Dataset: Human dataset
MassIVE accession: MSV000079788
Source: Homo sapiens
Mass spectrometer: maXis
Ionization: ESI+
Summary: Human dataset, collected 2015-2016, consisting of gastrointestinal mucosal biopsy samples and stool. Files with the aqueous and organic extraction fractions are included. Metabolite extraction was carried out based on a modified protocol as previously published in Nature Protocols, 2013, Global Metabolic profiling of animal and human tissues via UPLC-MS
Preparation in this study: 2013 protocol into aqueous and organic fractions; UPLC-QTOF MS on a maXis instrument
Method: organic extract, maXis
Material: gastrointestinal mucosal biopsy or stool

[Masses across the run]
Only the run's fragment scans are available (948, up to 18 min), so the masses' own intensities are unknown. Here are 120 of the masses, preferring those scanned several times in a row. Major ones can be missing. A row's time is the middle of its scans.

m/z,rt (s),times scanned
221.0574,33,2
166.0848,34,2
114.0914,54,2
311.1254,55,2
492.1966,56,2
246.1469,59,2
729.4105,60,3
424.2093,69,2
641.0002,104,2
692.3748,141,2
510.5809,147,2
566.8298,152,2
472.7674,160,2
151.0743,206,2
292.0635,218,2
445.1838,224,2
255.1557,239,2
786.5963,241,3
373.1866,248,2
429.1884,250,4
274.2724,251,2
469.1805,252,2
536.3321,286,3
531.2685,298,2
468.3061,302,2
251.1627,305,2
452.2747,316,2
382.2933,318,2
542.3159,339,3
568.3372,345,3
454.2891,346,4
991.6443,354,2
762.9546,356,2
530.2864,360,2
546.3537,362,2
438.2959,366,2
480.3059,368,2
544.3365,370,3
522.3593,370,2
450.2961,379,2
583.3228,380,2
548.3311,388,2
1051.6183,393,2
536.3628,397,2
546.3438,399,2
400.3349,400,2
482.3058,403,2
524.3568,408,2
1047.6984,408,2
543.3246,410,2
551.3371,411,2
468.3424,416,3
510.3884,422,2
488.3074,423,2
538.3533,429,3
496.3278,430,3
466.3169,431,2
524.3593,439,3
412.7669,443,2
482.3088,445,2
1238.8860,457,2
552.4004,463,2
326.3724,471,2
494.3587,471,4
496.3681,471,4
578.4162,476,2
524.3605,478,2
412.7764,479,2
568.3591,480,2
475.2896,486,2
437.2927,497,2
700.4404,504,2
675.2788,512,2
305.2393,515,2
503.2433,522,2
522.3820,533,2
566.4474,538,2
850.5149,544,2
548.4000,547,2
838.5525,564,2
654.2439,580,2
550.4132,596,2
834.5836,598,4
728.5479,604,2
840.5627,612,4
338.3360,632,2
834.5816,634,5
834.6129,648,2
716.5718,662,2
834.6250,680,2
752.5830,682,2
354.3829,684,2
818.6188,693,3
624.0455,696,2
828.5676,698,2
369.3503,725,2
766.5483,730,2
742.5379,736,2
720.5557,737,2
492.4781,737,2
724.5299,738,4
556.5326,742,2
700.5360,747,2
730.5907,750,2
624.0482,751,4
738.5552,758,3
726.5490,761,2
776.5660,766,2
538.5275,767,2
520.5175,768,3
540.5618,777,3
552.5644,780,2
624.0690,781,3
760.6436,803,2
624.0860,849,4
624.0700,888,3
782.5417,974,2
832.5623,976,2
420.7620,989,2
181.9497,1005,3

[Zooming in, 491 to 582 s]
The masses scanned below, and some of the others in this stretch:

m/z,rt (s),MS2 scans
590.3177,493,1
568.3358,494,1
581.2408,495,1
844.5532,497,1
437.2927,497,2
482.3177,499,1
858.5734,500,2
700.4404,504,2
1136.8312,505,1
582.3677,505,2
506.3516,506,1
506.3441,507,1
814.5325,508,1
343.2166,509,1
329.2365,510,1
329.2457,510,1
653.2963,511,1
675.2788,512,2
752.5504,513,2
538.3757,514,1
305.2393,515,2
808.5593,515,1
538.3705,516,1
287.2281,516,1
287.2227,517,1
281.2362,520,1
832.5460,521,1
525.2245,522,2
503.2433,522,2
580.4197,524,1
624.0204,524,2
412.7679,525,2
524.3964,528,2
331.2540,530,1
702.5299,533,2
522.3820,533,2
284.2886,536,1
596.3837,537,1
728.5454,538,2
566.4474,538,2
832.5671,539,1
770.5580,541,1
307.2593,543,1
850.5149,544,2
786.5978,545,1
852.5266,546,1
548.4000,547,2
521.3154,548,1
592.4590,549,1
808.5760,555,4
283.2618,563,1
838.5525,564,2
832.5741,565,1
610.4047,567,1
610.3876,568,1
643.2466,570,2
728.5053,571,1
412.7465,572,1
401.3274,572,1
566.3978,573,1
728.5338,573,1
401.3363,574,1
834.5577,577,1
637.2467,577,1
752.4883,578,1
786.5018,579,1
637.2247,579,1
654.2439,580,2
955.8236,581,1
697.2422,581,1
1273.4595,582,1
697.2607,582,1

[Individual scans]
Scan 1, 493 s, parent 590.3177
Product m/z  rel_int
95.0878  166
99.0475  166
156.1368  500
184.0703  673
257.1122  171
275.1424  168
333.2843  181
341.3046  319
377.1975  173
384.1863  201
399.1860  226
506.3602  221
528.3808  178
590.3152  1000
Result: No confident formula. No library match.

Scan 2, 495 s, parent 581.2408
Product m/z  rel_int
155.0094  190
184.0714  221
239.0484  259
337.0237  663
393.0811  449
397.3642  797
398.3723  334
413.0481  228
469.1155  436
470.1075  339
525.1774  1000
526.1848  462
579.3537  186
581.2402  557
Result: Losses from the precursor: C4H8 to 525.1774. No confident formula. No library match.

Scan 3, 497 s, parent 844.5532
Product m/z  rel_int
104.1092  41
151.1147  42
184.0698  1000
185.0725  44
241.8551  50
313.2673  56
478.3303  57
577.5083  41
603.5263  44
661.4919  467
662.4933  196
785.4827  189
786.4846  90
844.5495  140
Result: Losses from the precursor: C3H9N to 785.4827. No confident formula. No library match. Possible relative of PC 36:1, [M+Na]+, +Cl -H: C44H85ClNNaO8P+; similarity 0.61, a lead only.

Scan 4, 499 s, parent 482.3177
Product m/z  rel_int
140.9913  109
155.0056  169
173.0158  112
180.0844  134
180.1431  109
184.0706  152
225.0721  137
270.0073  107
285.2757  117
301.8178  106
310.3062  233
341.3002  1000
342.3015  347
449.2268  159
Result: Losses from the precursor: C2H8NO4P to 341.3002. No confident formula. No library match.

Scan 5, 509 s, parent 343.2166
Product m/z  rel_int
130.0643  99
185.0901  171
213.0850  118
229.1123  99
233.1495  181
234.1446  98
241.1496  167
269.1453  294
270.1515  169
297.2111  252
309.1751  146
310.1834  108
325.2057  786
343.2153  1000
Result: Losses from the precursor: H2O to 325.2057, CH2O2 to 297.2111. Small ions: 130.0643 C9H8N+. No confident formula. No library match.

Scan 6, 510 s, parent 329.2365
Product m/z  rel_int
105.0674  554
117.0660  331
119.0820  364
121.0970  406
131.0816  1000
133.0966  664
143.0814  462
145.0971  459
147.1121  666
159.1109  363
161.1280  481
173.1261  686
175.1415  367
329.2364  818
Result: No confident formula. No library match.

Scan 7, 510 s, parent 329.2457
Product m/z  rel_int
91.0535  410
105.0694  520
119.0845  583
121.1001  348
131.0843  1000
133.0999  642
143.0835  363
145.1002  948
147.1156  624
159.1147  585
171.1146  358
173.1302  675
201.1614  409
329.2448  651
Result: Peaks explained: 147.1156 C11H15+, 145.1002 C11H13+, 133.0999 C10H13+, 131.0843 C10H11+. Composition C22H33O2+; not identified further.

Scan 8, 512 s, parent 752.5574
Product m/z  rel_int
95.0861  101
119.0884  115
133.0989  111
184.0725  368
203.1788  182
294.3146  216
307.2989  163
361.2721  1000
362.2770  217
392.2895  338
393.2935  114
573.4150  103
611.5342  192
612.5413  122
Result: Fragments: 611.5342 C41H71O3+, 392.2895 C20H43NO4P+, 361.2721 C23H37O3+, 294.3146 C20H40N+. Composition C43H79NO7P+; not identified further. Likely class: Glycerophospholipids.

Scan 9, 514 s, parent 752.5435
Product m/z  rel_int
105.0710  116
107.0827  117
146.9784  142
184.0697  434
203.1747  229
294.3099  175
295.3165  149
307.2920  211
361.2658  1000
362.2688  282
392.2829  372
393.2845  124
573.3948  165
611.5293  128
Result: No confident formula. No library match.

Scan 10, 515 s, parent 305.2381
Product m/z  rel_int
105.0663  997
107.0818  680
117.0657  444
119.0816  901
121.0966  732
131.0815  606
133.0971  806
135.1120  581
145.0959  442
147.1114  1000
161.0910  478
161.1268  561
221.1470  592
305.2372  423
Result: No confident formula. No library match.

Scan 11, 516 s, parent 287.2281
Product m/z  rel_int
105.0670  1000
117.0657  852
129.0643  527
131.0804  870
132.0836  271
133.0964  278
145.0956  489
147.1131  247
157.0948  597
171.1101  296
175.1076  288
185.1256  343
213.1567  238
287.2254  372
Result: No confident formula. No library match.

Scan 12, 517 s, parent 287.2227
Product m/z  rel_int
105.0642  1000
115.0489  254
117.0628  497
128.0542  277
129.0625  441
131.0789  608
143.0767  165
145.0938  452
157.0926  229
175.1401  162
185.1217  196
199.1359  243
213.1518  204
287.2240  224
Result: No confident formula. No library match.

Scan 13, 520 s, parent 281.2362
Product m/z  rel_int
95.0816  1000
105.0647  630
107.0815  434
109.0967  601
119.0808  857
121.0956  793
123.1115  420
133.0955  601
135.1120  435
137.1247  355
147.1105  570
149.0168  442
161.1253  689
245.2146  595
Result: Losses from the precursor: 2 H2O to 245.2146. No confident formula. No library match.

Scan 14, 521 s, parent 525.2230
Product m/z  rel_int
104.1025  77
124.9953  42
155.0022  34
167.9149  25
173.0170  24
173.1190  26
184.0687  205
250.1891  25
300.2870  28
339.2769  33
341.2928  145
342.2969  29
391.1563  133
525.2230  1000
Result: No confident formula. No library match.

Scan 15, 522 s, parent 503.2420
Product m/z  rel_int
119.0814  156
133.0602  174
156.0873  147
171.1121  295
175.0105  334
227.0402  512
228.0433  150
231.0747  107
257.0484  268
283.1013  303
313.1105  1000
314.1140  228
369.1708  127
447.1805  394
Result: Losses from the precursor: C4H8 to 447.1805. No confident formula. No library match.

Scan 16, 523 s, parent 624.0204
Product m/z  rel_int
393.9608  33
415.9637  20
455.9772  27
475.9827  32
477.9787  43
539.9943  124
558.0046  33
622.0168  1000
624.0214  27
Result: Likely inorganic or metal-containing ion. This scan alone may not settle the call.

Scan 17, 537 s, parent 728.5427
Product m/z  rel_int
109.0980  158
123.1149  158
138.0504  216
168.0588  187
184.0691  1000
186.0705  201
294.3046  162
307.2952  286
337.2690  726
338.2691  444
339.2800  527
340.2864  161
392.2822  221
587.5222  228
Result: Losses from the precursor: C2H8NO4P to 587.5222. No confident formula. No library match.

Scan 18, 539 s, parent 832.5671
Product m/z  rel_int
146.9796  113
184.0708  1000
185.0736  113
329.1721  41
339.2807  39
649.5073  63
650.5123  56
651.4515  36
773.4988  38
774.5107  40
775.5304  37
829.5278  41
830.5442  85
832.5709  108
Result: Likely formula C44H82NO11P ([M+H]+, ion C44H83NO11P+).
Structure candidates for C44H82NO11P [M+H]+, most likely first:
p-isopgf2-pc, CCCCCCCCCCCCCCCC(=O)OCC(COP(=O)([O-])OCC[N+](C)(C)C)OC(=O)CCCC=CCC1C(O)CC(O)C1C=CC(O)CCCCC, p=0.21
other, p=0.79

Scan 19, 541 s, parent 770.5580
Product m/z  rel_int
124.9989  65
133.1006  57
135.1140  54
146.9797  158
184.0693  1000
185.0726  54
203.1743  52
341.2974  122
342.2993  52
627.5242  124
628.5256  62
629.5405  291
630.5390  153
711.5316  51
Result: Losses from the precursor: C2H8NO4P to 629.5405. Ion formula probably C41H82NNaO8P+. This ion alone may not settle the call.

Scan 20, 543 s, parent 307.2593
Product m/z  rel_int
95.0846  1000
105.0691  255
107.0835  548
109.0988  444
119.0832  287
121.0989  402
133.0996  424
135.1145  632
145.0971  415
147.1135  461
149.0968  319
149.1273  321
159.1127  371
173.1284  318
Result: Small ions: 149.1273 C6H17N2O2+, 105.0691 C8H9+, 95.0846 C7H11+. No confident formula. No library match.

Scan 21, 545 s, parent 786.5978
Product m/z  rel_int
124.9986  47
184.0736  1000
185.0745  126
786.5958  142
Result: Composition C44H85NO8P+; not identified further. Likely class: Glycerophospholipids.

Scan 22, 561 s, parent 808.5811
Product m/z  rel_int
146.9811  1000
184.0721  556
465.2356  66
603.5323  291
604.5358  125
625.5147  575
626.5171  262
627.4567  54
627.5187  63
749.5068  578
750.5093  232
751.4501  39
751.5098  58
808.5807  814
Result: Losses from the precursor: C3H9N to 749.5068. Composition C44H84NNaO8P+; not identified further.

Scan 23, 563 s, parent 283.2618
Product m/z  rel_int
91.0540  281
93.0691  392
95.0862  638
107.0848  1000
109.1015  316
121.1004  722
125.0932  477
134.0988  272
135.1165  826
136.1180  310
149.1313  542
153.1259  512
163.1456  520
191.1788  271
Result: Assigned ions: 153.1259 C10H17O+, 149.1313 C11H17+, 135.1165 C10H15+, 121.1004 C9H13+, 107.0848 C8H11+, 93.0691 C7H9+. Composition C18H35O2+; not identified further.

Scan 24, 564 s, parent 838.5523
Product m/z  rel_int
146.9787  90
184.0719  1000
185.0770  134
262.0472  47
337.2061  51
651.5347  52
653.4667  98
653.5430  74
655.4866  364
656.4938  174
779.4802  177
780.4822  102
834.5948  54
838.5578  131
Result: Losses from the precursor: C3H9N to 779.4802. Ion formula probably C46H81NO10P+. Likely class: Glycerophospholipids. This scan alone may not settle the call.

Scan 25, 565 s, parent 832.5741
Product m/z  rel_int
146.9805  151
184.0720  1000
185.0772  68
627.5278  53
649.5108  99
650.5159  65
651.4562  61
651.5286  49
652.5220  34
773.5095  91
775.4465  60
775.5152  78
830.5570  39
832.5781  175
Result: Fragment formulas: 775.5152 C43H77NaO8P+, 773.5095 C43H75NaO8P+, 146.9805 C2H5NaO4P+. Ion formula probably C46H84NNaO8P+.

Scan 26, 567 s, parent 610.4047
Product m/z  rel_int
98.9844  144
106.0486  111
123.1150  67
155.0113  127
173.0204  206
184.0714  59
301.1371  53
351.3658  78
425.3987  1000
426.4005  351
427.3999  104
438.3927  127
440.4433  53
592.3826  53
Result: Fragments: 438.3927 C27H52NO3+, 425.3987 C27H53O3+, 173.0204 C3H10O6P+, 98.9844 H4O4P+. Probably LPS 24:0, C30H60NO9P, as [M+H]+.

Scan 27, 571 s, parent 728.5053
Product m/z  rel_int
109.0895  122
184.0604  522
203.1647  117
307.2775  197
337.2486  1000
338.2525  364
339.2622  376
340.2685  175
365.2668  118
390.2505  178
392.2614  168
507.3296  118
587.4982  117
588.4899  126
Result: No confident formula. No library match.

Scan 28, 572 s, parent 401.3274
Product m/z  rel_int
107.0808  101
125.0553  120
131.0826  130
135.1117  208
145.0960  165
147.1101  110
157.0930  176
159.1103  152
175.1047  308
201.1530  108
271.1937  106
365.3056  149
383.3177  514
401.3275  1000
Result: Losses from the precursor: H2O to 383.3177, 2 H2O to 365.3056. Small ions: 145.0960 C6H13N2O2+, 135.1117 C5H15N2O2+. No confident formula. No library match.

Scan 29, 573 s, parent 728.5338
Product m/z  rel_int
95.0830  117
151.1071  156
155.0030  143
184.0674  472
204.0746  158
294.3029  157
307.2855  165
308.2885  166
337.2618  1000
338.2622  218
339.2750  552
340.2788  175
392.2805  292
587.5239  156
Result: No confident formula. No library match.

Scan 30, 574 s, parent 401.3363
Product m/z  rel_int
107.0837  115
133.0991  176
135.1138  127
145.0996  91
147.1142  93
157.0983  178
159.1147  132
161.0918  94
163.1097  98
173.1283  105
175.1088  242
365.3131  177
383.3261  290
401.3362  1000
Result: Losses from the precursor: H2O to 383.3261, 2 H2O to 365.3131. Ion formula probably C22H45N2O4+. This spectrum alone may not be enough to confirm it.

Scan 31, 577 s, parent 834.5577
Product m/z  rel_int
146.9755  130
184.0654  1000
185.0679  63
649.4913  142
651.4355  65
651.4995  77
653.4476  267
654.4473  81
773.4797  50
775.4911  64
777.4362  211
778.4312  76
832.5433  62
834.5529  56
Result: Ion formula probably C45H82NNaO9P+.

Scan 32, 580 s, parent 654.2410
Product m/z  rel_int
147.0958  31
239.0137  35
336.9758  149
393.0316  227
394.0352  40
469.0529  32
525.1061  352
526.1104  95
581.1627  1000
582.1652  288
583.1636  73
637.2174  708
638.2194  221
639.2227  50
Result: Ranked ion formulas (unconfirmed): C33H37FN3O10+, score 0.23. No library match.

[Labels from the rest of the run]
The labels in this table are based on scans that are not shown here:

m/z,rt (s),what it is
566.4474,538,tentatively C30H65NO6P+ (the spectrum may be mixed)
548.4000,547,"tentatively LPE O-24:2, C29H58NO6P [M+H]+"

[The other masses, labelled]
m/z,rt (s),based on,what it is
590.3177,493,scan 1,no label
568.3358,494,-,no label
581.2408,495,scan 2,no label
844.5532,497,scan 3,no label
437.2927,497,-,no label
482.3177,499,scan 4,no label
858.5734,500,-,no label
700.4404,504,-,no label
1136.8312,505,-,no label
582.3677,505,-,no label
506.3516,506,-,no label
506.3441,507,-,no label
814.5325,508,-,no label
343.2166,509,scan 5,no label
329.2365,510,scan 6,no label
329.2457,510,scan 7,C22H33O2+
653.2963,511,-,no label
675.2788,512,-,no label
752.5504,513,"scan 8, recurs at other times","C43H79NO7P+ (perhaps background, or a peak's tail)"
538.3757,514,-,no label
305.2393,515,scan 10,no label
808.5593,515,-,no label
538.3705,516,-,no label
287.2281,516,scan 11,no label
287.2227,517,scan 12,no label
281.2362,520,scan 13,no label
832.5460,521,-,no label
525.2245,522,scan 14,no label
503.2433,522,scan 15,no label
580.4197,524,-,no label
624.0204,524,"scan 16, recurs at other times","probably an inorganic or metal-containing ion (perhaps background, or a peak's tail)"
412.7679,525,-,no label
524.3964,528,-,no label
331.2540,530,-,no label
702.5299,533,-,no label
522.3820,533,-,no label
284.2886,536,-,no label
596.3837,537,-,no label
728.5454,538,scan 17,no label
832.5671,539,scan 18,probably C44H82NO11P [M+H]+
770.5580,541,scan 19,tentatively C41H82NNaO8P+
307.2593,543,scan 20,no label
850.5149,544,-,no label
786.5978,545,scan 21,C44H85NO8P+
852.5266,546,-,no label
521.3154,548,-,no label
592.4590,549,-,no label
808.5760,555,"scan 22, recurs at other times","C44H84NNaO8P+ (perhaps background, or a peak's tail)"
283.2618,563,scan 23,C18H35O2+
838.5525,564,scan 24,tentatively C46H81NO10P+
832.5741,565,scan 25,tentatively C46H84NNaO8P+
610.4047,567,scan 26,"likely LPS 24:0, C30H60NO9P [M+H]+"
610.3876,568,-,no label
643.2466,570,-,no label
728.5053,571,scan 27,no label
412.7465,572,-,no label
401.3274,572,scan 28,no label
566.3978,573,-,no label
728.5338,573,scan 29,no label
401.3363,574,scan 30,tentatively C22H45N2O4+
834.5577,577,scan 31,tentatively C45H82NNaO9P+
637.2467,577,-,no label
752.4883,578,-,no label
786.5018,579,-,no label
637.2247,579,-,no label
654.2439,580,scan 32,no label
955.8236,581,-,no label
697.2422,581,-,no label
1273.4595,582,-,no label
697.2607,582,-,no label